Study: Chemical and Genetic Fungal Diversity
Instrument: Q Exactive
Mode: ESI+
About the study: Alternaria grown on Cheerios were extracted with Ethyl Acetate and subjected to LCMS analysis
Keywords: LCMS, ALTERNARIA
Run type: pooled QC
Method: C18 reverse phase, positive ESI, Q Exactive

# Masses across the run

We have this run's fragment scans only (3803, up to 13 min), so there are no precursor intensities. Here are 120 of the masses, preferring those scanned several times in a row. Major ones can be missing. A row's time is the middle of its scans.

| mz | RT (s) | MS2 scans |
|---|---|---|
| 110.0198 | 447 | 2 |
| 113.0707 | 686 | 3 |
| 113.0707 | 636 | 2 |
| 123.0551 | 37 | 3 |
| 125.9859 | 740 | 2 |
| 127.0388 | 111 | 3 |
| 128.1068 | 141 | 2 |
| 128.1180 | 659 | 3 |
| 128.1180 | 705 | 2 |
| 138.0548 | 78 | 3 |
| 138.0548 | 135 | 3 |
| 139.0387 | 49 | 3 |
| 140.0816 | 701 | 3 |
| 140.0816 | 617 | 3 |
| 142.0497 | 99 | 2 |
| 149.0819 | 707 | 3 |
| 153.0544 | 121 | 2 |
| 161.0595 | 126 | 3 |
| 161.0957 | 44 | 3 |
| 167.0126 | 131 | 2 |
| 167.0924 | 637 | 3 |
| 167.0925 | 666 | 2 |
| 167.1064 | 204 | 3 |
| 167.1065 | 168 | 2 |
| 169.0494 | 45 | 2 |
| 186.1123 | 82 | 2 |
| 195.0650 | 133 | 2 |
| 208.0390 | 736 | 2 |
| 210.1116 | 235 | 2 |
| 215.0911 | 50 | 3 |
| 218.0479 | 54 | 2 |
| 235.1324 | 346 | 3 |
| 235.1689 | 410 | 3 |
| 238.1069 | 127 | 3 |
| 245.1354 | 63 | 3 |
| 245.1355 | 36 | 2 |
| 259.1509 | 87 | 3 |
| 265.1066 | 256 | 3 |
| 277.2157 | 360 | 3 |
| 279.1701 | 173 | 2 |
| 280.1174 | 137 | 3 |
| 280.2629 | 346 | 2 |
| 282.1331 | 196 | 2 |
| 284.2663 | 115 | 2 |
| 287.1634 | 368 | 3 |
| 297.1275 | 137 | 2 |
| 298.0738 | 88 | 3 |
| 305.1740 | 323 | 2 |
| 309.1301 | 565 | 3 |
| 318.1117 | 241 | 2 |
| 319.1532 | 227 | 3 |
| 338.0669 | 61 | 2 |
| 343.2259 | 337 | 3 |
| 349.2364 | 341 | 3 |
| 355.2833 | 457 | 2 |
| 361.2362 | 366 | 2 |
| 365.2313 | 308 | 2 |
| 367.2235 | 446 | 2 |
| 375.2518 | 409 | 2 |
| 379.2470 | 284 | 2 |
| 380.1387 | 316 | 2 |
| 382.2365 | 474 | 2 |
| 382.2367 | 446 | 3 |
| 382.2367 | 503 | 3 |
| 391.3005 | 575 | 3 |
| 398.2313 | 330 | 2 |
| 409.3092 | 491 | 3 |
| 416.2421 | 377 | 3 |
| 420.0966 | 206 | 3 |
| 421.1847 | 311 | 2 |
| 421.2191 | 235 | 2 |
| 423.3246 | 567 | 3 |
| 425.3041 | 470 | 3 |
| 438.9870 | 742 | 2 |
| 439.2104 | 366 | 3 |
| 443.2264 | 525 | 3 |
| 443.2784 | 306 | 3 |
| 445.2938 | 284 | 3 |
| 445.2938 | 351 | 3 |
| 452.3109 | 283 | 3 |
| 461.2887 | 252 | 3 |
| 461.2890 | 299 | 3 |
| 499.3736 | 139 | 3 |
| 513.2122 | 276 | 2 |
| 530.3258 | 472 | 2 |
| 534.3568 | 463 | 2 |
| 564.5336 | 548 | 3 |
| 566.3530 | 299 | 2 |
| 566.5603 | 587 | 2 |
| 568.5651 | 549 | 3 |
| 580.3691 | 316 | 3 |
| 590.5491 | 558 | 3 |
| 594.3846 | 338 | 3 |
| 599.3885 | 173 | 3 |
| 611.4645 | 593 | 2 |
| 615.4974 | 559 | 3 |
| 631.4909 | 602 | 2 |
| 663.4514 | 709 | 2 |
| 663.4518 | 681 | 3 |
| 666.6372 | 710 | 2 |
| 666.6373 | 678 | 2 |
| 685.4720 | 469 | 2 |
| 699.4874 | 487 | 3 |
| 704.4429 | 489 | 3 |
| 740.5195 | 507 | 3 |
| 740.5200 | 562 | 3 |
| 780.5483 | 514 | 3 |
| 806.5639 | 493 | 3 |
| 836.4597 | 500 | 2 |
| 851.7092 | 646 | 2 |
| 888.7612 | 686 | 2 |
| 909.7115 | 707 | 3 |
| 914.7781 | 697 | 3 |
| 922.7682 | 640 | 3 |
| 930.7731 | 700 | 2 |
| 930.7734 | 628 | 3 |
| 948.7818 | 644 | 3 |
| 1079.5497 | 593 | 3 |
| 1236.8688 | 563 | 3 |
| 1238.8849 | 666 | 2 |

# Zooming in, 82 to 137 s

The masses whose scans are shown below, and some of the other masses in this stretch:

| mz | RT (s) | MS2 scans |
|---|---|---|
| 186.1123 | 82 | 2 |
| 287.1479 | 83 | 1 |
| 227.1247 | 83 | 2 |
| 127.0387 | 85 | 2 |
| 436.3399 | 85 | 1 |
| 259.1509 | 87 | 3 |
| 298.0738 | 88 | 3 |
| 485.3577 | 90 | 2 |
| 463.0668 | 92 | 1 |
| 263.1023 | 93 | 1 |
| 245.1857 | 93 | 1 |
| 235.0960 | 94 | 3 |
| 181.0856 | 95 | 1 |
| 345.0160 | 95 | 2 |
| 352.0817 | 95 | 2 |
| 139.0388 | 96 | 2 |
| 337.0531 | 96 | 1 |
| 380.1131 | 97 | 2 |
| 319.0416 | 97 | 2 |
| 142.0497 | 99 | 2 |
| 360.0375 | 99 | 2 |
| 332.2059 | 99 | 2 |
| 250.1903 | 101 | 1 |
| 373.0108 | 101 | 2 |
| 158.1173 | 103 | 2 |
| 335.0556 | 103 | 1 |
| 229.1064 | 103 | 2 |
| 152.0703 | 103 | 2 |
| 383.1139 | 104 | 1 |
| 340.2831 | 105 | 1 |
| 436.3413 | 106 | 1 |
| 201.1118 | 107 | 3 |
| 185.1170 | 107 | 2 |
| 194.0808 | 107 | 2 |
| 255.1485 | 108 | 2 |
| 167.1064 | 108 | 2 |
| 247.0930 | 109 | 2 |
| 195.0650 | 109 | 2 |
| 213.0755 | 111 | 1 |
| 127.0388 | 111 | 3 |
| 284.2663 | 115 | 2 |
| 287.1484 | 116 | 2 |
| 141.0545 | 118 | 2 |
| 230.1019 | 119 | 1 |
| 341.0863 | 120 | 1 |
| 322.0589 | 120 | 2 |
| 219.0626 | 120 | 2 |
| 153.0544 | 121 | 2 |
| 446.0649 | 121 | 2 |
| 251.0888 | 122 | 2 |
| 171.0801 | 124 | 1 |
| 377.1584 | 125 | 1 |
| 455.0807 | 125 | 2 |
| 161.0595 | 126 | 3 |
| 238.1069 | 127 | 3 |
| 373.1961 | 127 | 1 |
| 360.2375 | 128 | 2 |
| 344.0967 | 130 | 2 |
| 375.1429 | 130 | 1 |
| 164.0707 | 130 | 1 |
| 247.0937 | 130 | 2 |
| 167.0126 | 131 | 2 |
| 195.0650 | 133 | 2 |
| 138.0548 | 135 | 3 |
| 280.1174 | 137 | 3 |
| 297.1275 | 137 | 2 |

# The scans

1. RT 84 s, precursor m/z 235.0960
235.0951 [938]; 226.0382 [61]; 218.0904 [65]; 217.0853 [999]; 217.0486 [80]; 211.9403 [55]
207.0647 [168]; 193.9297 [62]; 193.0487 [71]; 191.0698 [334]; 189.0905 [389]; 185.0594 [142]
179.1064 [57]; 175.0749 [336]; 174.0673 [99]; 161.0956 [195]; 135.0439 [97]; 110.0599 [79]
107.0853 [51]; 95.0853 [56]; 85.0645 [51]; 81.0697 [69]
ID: Ion C13H15O4+, likely [M+H]+ of C13H14O4; structure open. Estimated probability 0.81.
Annotated peaks: 81.0697: C6H9+; 85.0645: C5H9O+; 95.0853: C7H11+; 107.0853: C8H11+; 135.0439: C8H7O2+; 161.0956: C11H13O+ (loss of C2H2O3); 175.0749: C11H11O2+ (loss of C2H4O2); 179.1064: C11H15O2+ (loss of C2O2); 185.0594: C12H9O2+; 189.0905: C12H13O2+ (loss of CH2O2); 191.0698: C11H11O3+ (loss of C2H4O); 193.0487: C10H9O4+ (loss of C3H6); 207.0647: C11H11O4+ (loss of C2H4); 217.0853: C13H13O3+ (loss of H2O); 235.0951: precursor

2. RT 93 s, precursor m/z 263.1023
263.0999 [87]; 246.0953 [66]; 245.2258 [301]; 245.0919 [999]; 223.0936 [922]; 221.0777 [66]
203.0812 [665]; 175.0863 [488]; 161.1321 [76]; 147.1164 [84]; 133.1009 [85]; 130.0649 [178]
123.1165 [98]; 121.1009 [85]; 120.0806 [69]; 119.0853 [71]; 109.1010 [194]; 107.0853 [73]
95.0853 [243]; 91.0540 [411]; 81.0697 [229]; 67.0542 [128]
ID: Ion C13H15N2O4+, likely [M+H]+ of C13H14N2O4; structure open. Estimated probability 0.97. Class: Carboxylic acids and derivatives.
Annotated peaks: 67.0542: C5H7+; 81.0697: C6H9+; 91.0540: C7H7+; 95.0853: C7H11+; 107.0853: C8H11+; 119.0853: C9H11+; 120.0806: C8H10N+; 121.1009: C9H13+; 130.0649: C9H8N+; 133.1009: C10H13+; 147.1164: C11H15+; 175.0863: C10H11N2O+ (loss of C3H4O3); 203.0812: C11H11N2O2+ (loss of C2H4O2); 245.0919: C13H13N2O3+ (loss of H2O); 263.0999: precursor
Ranked candidates for C13H14N2O4 [M+H]+: O=C(O)CC1NC(=O)C(Cc2ccccc2)NC1=O (46%); none of these (54%)

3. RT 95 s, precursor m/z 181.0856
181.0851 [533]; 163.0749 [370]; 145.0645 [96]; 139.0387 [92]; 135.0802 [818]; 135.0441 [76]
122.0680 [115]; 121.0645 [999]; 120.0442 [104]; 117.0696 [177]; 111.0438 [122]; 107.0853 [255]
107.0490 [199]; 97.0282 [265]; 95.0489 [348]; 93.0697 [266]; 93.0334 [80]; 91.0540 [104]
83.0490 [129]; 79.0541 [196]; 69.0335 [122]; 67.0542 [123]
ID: Composition C10H13O3+; not identified further. Estimated probability 1.00.
Annotated peaks: 67.0542: C5H7+; 69.0335: C4H5O+; 79.0541: C6H7+; 83.0490: C5H7O+ (loss of C5H6O2); 91.0540: C7H7+ (loss of C3H6O3); 93.0334: C6H5O+ (loss of C4H8O2); 93.0697: C7H9+ (loss of C3H4O3); 95.0489: C6H7O+ (loss of C4H6O2); 97.0282: C5H5O2+ (loss of C5H8O); 107.0490: C7H7O+ (loss of C3H6O2); 107.0853: C8H11+ (loss of C2H2O3); 111.0438: C6H7O2+ (loss of C4H6O); 117.0696: C9H9+ (loss of CH2O2 + H2O); 121.0645: C8H9O+ (loss of C2H4O2); 135.0441: C8H7O2+ (loss of C2H6O); 135.0802: C9H11O+ (loss of CH2O2); 139.0387: C7H7O3+ (loss of C3H6); 145.0645: C10H9O+ (loss of 2 H2O); 163.0749: C10H11O2+ (loss of H2O); 181.0851: precursor

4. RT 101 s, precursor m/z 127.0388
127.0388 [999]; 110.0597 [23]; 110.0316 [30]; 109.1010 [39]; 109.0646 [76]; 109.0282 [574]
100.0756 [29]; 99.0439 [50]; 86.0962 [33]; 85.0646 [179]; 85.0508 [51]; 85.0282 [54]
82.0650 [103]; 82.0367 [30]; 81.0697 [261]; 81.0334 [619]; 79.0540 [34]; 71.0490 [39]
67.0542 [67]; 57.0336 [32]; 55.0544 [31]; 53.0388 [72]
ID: Composition C6H7O3+; not identified further. Estimated probability 1.00.
Annotated peaks: 53.0388: C4H5+ (loss of C2H2O3); 55.0544: C4H7+ (loss of C2O3); 57.0336: C3H5O+ (loss of C3H2O2); 71.0490: C4H7O+ (loss of C2O2); 81.0334: C5H5O+ (loss of CH2O2); 85.0282: C4H5O2+ (loss of C2H2O); 99.0439: C5H7O2+ (loss of CO); 109.0282: C6H5O2+ (loss of H2O); 127.0388: precursor

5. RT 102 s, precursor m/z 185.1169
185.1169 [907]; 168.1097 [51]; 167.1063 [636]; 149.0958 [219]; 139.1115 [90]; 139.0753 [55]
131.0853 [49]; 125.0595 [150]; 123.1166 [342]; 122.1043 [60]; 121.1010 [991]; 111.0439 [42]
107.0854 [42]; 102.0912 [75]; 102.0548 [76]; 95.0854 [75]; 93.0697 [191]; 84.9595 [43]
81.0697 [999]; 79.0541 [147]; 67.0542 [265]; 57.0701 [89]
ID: Ion C10H17O3+, likely [M+H]+ of C10H16O3; structure open. Estimated probability 0.94.
Annotated peaks: 57.0701: C4H9+; 67.0542: C5H7+; 79.0541: C6H7+; 81.0697: C6H9+; 93.0697: C7H9+ (loss of C3H8O3); 95.0854: C7H11+ (loss of C3H6O3); 107.0854: C8H11+ (loss of C2H6O3); 111.0439: C6H7O2+ (loss of C4H10O); 121.1010: C9H13+ (loss of CH2O2 + H2O); 123.1166: C9H15+ (loss of CH2O3); 125.0595: C7H9O2+ (loss of C3H8O); 131.0853: C10H11+ (loss of 3 H2O); 139.0753: C8H11O2+ (loss of C2H6O); 139.1115: C9H15O+ (loss of CH2O2); 149.0958: C10H13O+ (loss of 2 H2O); 167.1063: C10H15O2+ (loss of H2O); 185.1169: precursor

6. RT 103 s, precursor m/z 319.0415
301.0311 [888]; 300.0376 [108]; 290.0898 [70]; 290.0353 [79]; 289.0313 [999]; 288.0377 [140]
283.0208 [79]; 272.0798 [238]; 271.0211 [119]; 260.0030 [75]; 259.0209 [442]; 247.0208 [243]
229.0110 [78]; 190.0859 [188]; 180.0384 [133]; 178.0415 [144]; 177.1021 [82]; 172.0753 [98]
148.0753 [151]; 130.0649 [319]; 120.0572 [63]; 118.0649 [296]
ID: Reads as metal adduct ion. Estimated probability 0.62.

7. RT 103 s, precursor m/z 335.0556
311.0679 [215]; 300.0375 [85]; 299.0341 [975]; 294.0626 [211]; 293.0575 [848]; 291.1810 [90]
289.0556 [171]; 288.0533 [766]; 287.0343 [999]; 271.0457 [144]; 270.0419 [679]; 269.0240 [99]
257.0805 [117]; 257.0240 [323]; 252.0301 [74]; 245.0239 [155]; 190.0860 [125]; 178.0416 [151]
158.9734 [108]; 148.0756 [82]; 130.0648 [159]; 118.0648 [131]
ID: Ion C13H17Cl2N2O4+, likely [M+H]+ of C13H16Cl2N2O4; structure open. Estimated probability 0.88. Class: Benzene and substituted derivatives.
Annotated peaks: 118.0648: C8H8N+; 130.0648: C9H8N+; 148.0756: C9H10NO+; 178.0416: C10H9ClN+; 190.0860: C11H12NO2+; 245.0239: C10H11Cl2N2O+ (loss of C3H6O3); 257.0240: C11H11Cl2N2O+ (loss of C2H6O3); 257.0805: C12H16ClNO3+•; 269.0240: C12H11Cl2N2O+; 287.0343: C12H13Cl2N2O2+ (loss of CH4O2); 293.0575: C12H17Cl2NO3+•; 299.0341: C13H13Cl2N2O2+ (loss of 2 H2O)
Ranked candidates for C13H16Cl2N2O4 [M+H]+: CC(=O)Nc1ccc(C(O)C(CO)NC(=O)C(Cl)Cl)cc1 (50%); none of these (50%)

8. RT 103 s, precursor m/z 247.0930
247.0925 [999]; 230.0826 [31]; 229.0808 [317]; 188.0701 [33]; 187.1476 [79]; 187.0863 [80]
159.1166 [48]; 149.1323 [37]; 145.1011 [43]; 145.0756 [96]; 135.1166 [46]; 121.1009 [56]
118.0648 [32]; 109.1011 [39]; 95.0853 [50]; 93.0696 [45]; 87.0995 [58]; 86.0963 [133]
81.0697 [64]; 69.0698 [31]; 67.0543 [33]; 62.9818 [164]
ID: Low-mass fragments fit 145.1011 C11H13+, 145.0756 C9H9N2+, 135.1166 C10H15+, 121.1009 C9H13+, 109.1011 C8H13+, 95.0853 C7H11+, 93.0696 C7H9+, 86.0963 C5H12N+, 81.0697 C6H9+, 69.0698 C5H9+, 67.0543 C5H7+. No formula scored well. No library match.

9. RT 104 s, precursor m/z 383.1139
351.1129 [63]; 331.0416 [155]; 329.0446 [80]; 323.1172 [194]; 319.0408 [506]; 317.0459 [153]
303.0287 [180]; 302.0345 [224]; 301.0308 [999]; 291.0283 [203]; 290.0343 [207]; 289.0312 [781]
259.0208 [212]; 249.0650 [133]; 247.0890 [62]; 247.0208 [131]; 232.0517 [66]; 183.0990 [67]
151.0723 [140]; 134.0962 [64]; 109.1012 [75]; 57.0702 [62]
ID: Low-mass fragments fit 134.0962 C9H12N+, 109.1012 C8H13+, 57.0702 C4H9+. No formula scored well. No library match.

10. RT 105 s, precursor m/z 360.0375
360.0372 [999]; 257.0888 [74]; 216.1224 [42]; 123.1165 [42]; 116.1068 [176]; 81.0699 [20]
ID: Low-mass fragments fit 123.1165 C9H15+, 116.1068 C6H14NO+, 81.0699 C6H9+. No formula scored well. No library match.

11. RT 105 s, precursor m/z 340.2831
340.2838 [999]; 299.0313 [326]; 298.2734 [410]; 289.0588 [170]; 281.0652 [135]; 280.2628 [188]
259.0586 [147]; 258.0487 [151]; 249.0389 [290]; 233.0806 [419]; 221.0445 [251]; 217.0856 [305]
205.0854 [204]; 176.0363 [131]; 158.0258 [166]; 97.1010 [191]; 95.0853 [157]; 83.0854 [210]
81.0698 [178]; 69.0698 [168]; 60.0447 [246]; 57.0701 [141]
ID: Ion formula probably C20H38NO3+. This scan alone may not settle the call. Much of the strong signal is not assigned to this ion.

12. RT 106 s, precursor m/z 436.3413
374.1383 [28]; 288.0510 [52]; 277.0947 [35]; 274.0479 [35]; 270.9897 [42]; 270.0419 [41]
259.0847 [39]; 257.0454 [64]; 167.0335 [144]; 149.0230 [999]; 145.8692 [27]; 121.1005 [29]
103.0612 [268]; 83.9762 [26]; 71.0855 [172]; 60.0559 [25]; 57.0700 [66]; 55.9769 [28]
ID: Composition C26H46NO4+; not identified further. This scan alone may not settle the call. Estimated probability 0.93.
Annotated peaks: 57.0700: C4H9+; 71.0855: C5H11+; 149.0230: C8H5O3+; 167.0335: C8H7O4+

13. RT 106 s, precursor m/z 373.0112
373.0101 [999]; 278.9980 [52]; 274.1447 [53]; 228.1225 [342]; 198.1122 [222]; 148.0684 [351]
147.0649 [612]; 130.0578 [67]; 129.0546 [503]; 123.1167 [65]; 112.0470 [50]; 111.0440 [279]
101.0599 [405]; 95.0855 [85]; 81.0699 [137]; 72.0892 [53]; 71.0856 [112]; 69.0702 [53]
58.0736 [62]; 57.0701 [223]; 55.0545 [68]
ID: Comes out with scan 7, and the two masses fit one molecule, C13H16Cl2N2O4, as [M+H]+ there and [M+K]+ here. The ion is then C13H16Cl2KN2O4+.
Annotated peaks: 55.0545: C4H7+; 57.0701: C4H9+; 69.0702: C5H9+; 71.0856: C5H11+; 81.0699: C6H9+; 95.0855: C7H11+; 101.0599: C5H9O2+; 111.0440: C6H7O2+; 123.1167: C9H15+; 129.0546: C6H9O3+; 147.0649: C6H11O4+; 198.1122: C10H16NO3+; 373.0101: precursor

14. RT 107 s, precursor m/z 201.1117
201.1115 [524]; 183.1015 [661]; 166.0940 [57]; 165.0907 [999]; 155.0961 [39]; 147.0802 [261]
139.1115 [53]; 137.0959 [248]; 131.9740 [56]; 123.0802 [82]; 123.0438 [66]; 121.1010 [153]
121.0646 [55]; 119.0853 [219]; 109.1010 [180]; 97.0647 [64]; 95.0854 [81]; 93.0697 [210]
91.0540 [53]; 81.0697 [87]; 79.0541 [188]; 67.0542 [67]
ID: Ion C10H17O4+, likely [M+H]+ of C10H16O4; structure open. Estimated probability 0.90.
Annotated peaks: 67.0542: C5H7+; 79.0541: C6H7+; 81.0697: C6H9+; 91.0540: C7H7+; 93.0697: C7H9+; 95.0854: C7H11+; 97.0647: C6H9O+; 109.1010: C8H13+ (loss of C2H4O4); 119.0853: C9H11+; 121.0646: C8H9O+; 121.1010: C9H13+ (loss of CH4O4); 123.0438: C7H7O2+; 123.0802: C8H11O+ (loss of C2H6O3); 137.0959: C9H13O+ (loss of CH2O2 + H2O); 139.1115: C9H15O+ (loss of CH2O3); 147.0802: C10H11O+ (loss of 3 H2O); 165.0907: C10H13O2+ (loss of 2 H2O); 183.1015: C10H15O3+ (loss of H2O); 201.1115: precursor

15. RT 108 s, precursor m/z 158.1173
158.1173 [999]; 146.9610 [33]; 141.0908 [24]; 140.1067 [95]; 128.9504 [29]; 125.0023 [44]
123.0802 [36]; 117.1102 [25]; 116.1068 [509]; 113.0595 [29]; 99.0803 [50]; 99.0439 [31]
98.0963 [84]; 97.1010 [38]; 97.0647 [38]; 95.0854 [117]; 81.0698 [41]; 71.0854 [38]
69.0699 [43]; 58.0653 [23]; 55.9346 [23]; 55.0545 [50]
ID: Ion C8H16NO2+, likely [M+H]+ of C8H15NO2; structure open. Estimated probability 0.75.
Annotated peaks: 55.0545: C4H7+; 58.0653: C3H8N+; 69.0699: C5H9+ (loss of C3H7NO2); 71.0854: C5H11+ (loss of C3H5NO2); 81.0698: C6H9+ (loss of C2H7NO2); 95.0854: C7H11+ (loss of CH5NO2); 97.0647: C6H9O+ (loss of C2H7NO); 97.1010: C7H13+ (loss of CH3NO2); 98.0963: C6H12N+ (loss of C2H4O2); 99.0439: C5H7O2+ (loss of C3H9N); 99.0803: C6H11O+ (loss of C2H5NO); 113.0595: C6H9O2+ (loss of C2H7N); 116.1068: C6H14NO+ (loss of C2H2O); 123.0802: C8H11O+ (loss of H2O + NH3); 140.1067: C8H14NO+ (loss of H2O); 141.0908: C8H13O2+ (loss of NH3); 158.1173: precursor

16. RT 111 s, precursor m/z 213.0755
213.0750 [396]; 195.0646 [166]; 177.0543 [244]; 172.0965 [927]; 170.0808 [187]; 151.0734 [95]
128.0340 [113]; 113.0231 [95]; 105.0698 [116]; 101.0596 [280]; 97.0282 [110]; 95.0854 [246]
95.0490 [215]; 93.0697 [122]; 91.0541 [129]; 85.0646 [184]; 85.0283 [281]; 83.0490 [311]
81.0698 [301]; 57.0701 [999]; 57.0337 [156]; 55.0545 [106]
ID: Composition C10H13O5+; not identified further. Estimated probability 0.93.
Annotated peaks: 55.0545: C4H7+; 57.0337: C3H5O+; 57.0701: C4H9+; 81.0698: C6H9+; 83.0490: C5H7O+; 85.0283: C4H5O2+; 85.0646: C5H9O+; 91.0541: C7H7+; 93.0697: C7H9+; 95.0490: C6H7O+; 95.0854: C7H11+; 97.0282: C5H5O2+; 101.0596: C5H9O2+; 105.0698: C8H9+; 113.0231: C5H5O3+; 177.0543: C10H9O3+ (loss of 2 H2O); 195.0646: C10H11O4+ (loss of H2O); 213.0750: precursor

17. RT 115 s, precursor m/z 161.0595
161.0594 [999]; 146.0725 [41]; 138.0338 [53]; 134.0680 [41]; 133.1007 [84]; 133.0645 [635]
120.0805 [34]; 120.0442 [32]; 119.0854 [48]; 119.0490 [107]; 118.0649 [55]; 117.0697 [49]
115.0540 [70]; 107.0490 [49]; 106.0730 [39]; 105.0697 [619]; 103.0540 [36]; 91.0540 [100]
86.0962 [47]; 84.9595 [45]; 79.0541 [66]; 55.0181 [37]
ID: Composition C10H9O2+; not identified further. Estimated probability 1.00.
Annotated peaks: 55.0181: C3H3O+; 79.0541: C6H7+ (loss of C4H2O2); 91.0540: C7H7+ (loss of C3H2O2); 103.0540: C8H7+ (loss of C2H2O2); 105.0697: C8H9+ (loss of C2O2); 107.0490: C7H7O+ (loss of C3H2O); 115.0540: C9H7+ (loss of CH2O2); 117.0697: C9H9+ (loss of CO2); 119.0490: C8H7O+ (loss of C2H2O); 133.0645: C9H9O+ (loss of CO); 161.0594: precursor

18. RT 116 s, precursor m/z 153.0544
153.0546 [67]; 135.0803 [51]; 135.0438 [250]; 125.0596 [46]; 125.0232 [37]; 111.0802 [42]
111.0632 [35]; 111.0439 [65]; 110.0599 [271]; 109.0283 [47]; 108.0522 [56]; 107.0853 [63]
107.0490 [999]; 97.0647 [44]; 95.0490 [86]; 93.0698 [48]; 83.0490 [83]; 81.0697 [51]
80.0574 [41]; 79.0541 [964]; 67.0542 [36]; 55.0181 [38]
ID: Ion C8H9O3+, likely [M+H]+ of C8H8O3; structure open. Estimated probability 0.96.
Annotated peaks: 79.0541: C6H7+ (loss of C2H2O3); 81.0697: C6H9+ (loss of C2O3); 83.0490: C5H7O+ (loss of C3H2O2); 95.0490: C6H7O+ (loss of C2H2O2); 97.0647: C6H9O+ (loss of C2O2); 107.0490: C7H7O+ (loss of CH2O2); 109.0283: C6H5O2+ (loss of C2H4O); 111.0439: C6H7O2+ (loss of C2H2O); 125.0596: C7H9O2+ (loss of CO); 135.0438: C8H7O2+ (loss of H2O); 153.0546: precursor
Ranked candidates for C8H8O3 [M+H]+: 6,8a-dihydro-4aH-pyrano[3,2-b]pyran-2-one, O=C1C=CC2OCC=CC2O1 (6%); CC1OC1C=C1C=CC(=O)O1 (in silico) (6%); 5-[(E)-4-hydroxybut-2-enylidene]furan-2-one, O=C1C=CC(=CC=CCO)O1 (3%); none of these (85%)

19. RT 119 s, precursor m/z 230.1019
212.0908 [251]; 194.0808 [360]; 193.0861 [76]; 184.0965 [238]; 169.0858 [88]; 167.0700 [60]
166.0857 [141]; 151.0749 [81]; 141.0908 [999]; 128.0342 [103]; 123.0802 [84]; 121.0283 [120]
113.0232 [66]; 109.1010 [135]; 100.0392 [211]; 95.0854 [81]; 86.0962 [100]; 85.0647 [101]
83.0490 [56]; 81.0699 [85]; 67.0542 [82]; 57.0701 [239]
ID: Ion C10H16NO5+, likely [M+H]+ of C10H15NO5; structure open. Estimated probability 0.80.
Annotated peaks: 57.0701: C4H9+; 67.0542: C5H7+; 81.0699: C6H9+; 83.0490: C5H7O+; 85.0647: C5H9O+; 86.0962: C5H12N+; 95.0854: C7H11+; 100.0392: C4H6NO2+; 109.1010: C8H13+; 113.0232: C5H5O3+; 121.0283: C7H5O2+; 123.0802: C8H11O+; 128.0342: C5H6NO3+; 141.0908: C8H13O2+ (loss of C2H3NO3); 151.0749: C9H11O2+ (loss of CH5NO3); 166.0857: C9H12NO2+ (loss of CH2O2 + H2O); 167.0700: C9H11O3+ (loss of CH5NO2); 169.0858: C9H13O3+ (loss of CH3NO2); 184.0965: C9H14NO3+ (loss of CH2O2); 194.0808: C10H12NO3+ (loss of 2 H2O); 212.0908: C10H14NO4+ (loss of H2O)

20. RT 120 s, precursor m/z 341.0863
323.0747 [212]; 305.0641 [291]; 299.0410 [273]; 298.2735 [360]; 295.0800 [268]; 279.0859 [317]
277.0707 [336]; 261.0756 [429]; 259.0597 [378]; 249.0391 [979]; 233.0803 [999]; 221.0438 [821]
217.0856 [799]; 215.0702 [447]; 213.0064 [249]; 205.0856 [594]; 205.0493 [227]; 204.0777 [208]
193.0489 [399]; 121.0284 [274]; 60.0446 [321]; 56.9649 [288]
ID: Ion C15H17O9+, likely [M+H]+ of C15H16O9; structure open. Estimated probability 0.95.
Annotated peaks: 121.0284: C7H5O2+; 193.0489: C10H9O4+; 204.0777: C12H12O3+•; 205.0493: C11H9O4+; 205.0856: C12H13O3+; 215.0702: C13H11O3+; 217.0856: C13H13O3+; 221.0438: C11H9O5+; 233.0803: C13H13O4+; 249.0391: C12H9O6+ (loss of C3H8O3); 259.0597: C14H11O5+; 261.0756: C14H13O5+ (loss of CH4O4); 277.0707: C14H13O6+ (loss of CH2O2 + H2O); 279.0859: C14H15O6+ (loss of CH2O3); 295.0800: C14H15O7+ (loss of CH2O2); 305.0641: C15H13O7+ (loss of 2 H2O); 323.0747: C15H15O8+ (loss of H2O)

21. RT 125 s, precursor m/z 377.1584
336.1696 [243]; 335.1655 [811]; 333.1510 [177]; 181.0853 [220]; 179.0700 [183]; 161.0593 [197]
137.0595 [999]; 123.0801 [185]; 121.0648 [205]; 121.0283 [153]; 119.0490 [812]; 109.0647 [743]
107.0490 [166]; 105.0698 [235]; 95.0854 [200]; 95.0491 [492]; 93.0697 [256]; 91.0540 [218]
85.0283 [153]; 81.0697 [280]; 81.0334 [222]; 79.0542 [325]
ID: Composition C20H25O7+; not identified further. Estimated probability 0.99.
Annotated peaks: 79.0542: C6H7+; 81.0334: C5H5O+; 81.0697: C6H9+; 85.0283: C4H5O2+; 91.0540: C7H7+; 93.0697: C7H9+; 95.0491: C6H7O+; 95.0854: C7H11+; 105.0698: C8H9+; 107.0490: C7H7O+; 109.0647: C7H9O+; 119.0490: C8H7O+; 121.0283: C7H5O2+; 121.0648: C8H9O+; 123.0801: C8H11O+; 137.0595: C8H9O2+; 161.0593: C10H9O2+; 179.0700: C10H11O3+; 181.0853: C10H13O3+

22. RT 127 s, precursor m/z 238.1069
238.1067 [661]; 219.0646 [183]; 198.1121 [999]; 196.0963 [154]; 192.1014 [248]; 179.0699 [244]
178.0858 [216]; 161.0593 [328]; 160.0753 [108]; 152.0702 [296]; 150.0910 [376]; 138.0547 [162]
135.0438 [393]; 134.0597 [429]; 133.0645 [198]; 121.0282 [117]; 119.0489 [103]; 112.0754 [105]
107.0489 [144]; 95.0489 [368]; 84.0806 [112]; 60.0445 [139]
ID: Composition C12H16NO4+; not identified further. Estimated probability 0.98.
Annotated peaks: 60.0445: C2H6NO+; 84.0806: C5H10N+; 95.0489: C6H7O+; 107.0489: C7H7O+; 112.0754: C6H10NO+; 119.0489: C8H7O+; 121.0282: C7H5O2+; 133.0645: C9H9O+; 134.0597: C8H8NO+; 135.0438: C8H7O2+; 138.0547: C7H8NO2+; 150.0910: C9H12NO+ (loss of C3H4O3); 152.0702: C8H10NO2+ (loss of C4H6O2); 160.0753: C10H10NO+ (loss of C2H6O3); 161.0593: C10H9O2+ (loss of C2H7NO2); 178.0858: C10H12NO2+ (loss of C2H4O2); 179.0699: C10H11O3+ (loss of C2H5NO); 192.1014: C11H14NO2+ (loss of CH2O2); 196.0963: C10H14NO3+ (loss of C2H2O); 238.1067: precursor

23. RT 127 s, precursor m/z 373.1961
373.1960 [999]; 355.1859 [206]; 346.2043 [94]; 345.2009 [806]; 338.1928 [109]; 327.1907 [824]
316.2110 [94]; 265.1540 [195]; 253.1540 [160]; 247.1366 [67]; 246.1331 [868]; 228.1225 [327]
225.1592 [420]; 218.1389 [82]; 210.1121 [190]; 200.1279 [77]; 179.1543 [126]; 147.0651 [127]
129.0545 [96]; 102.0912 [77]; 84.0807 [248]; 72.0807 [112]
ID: Composition C17H29N2O7+; not identified further. Estimated probability 0.99.
Annotated peaks: 72.0807: C4H10N+; 84.0807: C5H10N+; 102.0912: C5H12NO+; 129.0545: C6H9O3+; 147.0651: C6H11O4+; 179.1543: C11H19N2+; 200.1279: C10H18NO3+; 210.1121: C11H16NO3+; 218.1389: C10H20NO4+; 225.1592: C12H21N2O2+; 228.1225: C11H18NO4+; 246.1331: C11H20NO5+; 253.1540: C13H21N2O3+; 265.1540: C14H21N2O3+; 327.1907: C16H27N2O5+ (loss of CH2O2); 345.2009: C16H29N2O6+ (loss of CO); 355.1859: C17H27N2O6+ (loss of H2O); 373.1960: precursor

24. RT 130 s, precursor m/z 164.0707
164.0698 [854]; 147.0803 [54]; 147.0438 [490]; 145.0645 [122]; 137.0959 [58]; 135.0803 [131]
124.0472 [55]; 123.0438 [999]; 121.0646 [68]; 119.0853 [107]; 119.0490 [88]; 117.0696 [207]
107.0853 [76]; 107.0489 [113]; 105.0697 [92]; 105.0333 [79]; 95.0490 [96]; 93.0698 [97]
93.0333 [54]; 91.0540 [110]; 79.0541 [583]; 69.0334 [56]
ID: Composition C9H10NO2+; not identified further. Estimated probability 0.97.
Annotated peaks: 69.0334: C4H5O+ (loss of C5H5NO); 79.0541: C6H7+ (loss of C3H3NO2); 91.0540: C7H7+ (loss of C2H3NO2); 93.0333: C6H5O+ (loss of C3H5NO); 93.0698: C7H9+ (loss of C2HNO2); 95.0490: C6H7O+ (loss of C3H3NO); 105.0333: C7H5O+ (loss of C2H5NO); 105.0697: C8H9+ (loss of CHNO2); 107.0489: C7H7O+ (loss of C2H3NO); 119.0490: C8H7O+ (loss of CH3NO); 121.0646: C8H9O+ (loss of HNCO); 123.0438: C7H7O2+ (loss of C2H3N); 147.0438: C9H7O2+ (loss of NH3); 164.0698: precursor

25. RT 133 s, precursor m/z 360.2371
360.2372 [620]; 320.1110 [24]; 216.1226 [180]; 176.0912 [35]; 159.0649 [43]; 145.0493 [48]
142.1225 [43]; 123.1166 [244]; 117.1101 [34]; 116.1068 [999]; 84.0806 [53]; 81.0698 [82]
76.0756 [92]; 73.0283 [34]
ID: Ion C18H34NO6+, likely [M+H]+ of C18H33NO6; structure open. Estimated probability 0.95.
Annotated peaks: 76.0756: C3H10NO+; 81.0698: C6H9+; 84.0806: C5H10N+; 116.1068: C6H14NO+; 123.1166: C9H15+; 142.1225: C8H16NO+; 145.0493: C6H9O4+; 159.0649: C7H11O4+; 216.1226: C10H18NO4+; 360.2372: precursor

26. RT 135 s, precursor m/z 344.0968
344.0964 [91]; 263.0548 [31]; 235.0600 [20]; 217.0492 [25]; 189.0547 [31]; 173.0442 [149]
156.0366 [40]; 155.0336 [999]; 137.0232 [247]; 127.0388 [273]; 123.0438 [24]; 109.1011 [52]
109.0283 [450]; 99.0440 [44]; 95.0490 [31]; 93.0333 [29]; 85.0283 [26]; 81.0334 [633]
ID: Composition C14H18NO9+; not identified further. Estimated probability 0.98.
Annotated peaks: 81.0334: C5H5O+; 99.0440: C5H7O2+; 109.0283: C6H5O2+; 109.1011: C8H13+; 127.0388: C6H7O3+; 137.0232: C7H5O3+; 155.0336: C7H7O4+; 173.0442: C7H9O5+; 344.0964: precursor

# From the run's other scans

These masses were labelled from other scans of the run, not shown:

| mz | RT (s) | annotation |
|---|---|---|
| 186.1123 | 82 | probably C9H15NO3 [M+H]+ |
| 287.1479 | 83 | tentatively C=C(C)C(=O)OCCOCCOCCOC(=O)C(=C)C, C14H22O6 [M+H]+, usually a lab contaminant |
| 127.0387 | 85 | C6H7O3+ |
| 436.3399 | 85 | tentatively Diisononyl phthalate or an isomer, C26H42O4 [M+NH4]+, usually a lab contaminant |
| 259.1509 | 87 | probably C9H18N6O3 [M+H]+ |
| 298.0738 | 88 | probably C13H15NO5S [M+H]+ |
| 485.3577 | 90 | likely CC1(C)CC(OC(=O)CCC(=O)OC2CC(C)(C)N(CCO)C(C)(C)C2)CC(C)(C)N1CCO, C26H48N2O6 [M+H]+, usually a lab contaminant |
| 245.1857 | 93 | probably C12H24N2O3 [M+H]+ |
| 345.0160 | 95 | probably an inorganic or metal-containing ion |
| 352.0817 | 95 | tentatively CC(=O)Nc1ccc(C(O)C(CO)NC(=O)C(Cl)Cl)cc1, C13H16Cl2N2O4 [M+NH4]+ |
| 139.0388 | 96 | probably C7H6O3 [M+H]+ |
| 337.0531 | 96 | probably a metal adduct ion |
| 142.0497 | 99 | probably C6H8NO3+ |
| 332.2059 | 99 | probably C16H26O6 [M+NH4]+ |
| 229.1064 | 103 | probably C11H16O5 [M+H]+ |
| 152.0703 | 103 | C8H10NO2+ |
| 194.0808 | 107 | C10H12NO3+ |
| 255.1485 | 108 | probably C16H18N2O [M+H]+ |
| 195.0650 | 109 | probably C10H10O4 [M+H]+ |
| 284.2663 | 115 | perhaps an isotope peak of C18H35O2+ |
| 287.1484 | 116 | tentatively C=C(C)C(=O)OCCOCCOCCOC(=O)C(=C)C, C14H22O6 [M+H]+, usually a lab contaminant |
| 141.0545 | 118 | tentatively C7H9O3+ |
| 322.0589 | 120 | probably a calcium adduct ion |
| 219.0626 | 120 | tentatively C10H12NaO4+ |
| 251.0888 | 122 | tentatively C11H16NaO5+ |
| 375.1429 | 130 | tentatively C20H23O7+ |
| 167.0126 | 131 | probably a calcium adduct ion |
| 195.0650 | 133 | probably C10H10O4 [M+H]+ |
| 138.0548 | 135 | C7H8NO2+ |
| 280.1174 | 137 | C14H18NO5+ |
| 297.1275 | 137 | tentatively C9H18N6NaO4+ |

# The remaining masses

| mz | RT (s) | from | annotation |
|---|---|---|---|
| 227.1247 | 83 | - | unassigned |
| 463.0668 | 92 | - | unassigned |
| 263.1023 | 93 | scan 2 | probably C13H14N2O4 [M+H]+ |
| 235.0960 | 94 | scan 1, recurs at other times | probably C13H14O4 [M+H]+ (perhaps background, or a peak's tail) |
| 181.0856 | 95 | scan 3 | C10H13O3+ |
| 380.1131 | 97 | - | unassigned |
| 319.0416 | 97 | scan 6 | probably a metal adduct ion |
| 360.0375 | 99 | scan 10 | unassigned |
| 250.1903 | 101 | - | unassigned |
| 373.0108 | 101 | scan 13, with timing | probably [M+K]+ of the molecule that gives 335.0556 (C13H16Cl2N2O4) |
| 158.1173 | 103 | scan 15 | probably C8H15NO2 [M+H]+ |
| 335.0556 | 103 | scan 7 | probably C13H16Cl2N2O4 [M+H]+ |
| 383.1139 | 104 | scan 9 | unassigned |
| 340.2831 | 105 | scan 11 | tentatively C20H38NO3+ (the spectrum may be mixed) |
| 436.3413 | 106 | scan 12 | probably C26H46NO4+ |
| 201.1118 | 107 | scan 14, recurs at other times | probably C10H16O4 [M+H]+ (perhaps background, or a peak's tail) |
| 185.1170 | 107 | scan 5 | probably C10H16O3 [M+H]+ |
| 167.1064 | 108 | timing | probably [M+H-H2O]+ of the molecule that gives 185.1170 (C10H16O3) |
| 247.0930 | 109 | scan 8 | unassigned |
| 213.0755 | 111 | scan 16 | C10H13O5+ |
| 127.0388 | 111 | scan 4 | C6H7O3+ |
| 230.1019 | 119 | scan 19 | probably C10H15NO5 [M+H]+ |
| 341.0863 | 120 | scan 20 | probably C15H16O9 [M+H]+ |
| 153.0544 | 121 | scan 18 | probably C8H8O3 [M+H]+ |
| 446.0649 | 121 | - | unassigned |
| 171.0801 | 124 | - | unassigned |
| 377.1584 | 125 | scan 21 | C20H25O7+ |
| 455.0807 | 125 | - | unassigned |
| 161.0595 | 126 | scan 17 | C10H9O2+ |
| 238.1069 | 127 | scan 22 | C12H16NO4+ |
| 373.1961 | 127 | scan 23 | C17H29N2O7+ |
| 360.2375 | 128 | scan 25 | probably C18H33NO6 [M+H]+ |
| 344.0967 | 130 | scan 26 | C14H18NO9+ |
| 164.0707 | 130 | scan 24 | C9H10NO2+ |
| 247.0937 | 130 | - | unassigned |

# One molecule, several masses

- At 103 s, 2 masses probably come from one molecule, C13H16Cl2N2O4: 335.0556 [M+H]+ and 373.0108 [M+K]+.
- At 107 s, 2 masses probably come from one molecule, C10H16O3: 185.1170 [M+H]+ and 167.1064 [M+H-H2O]+.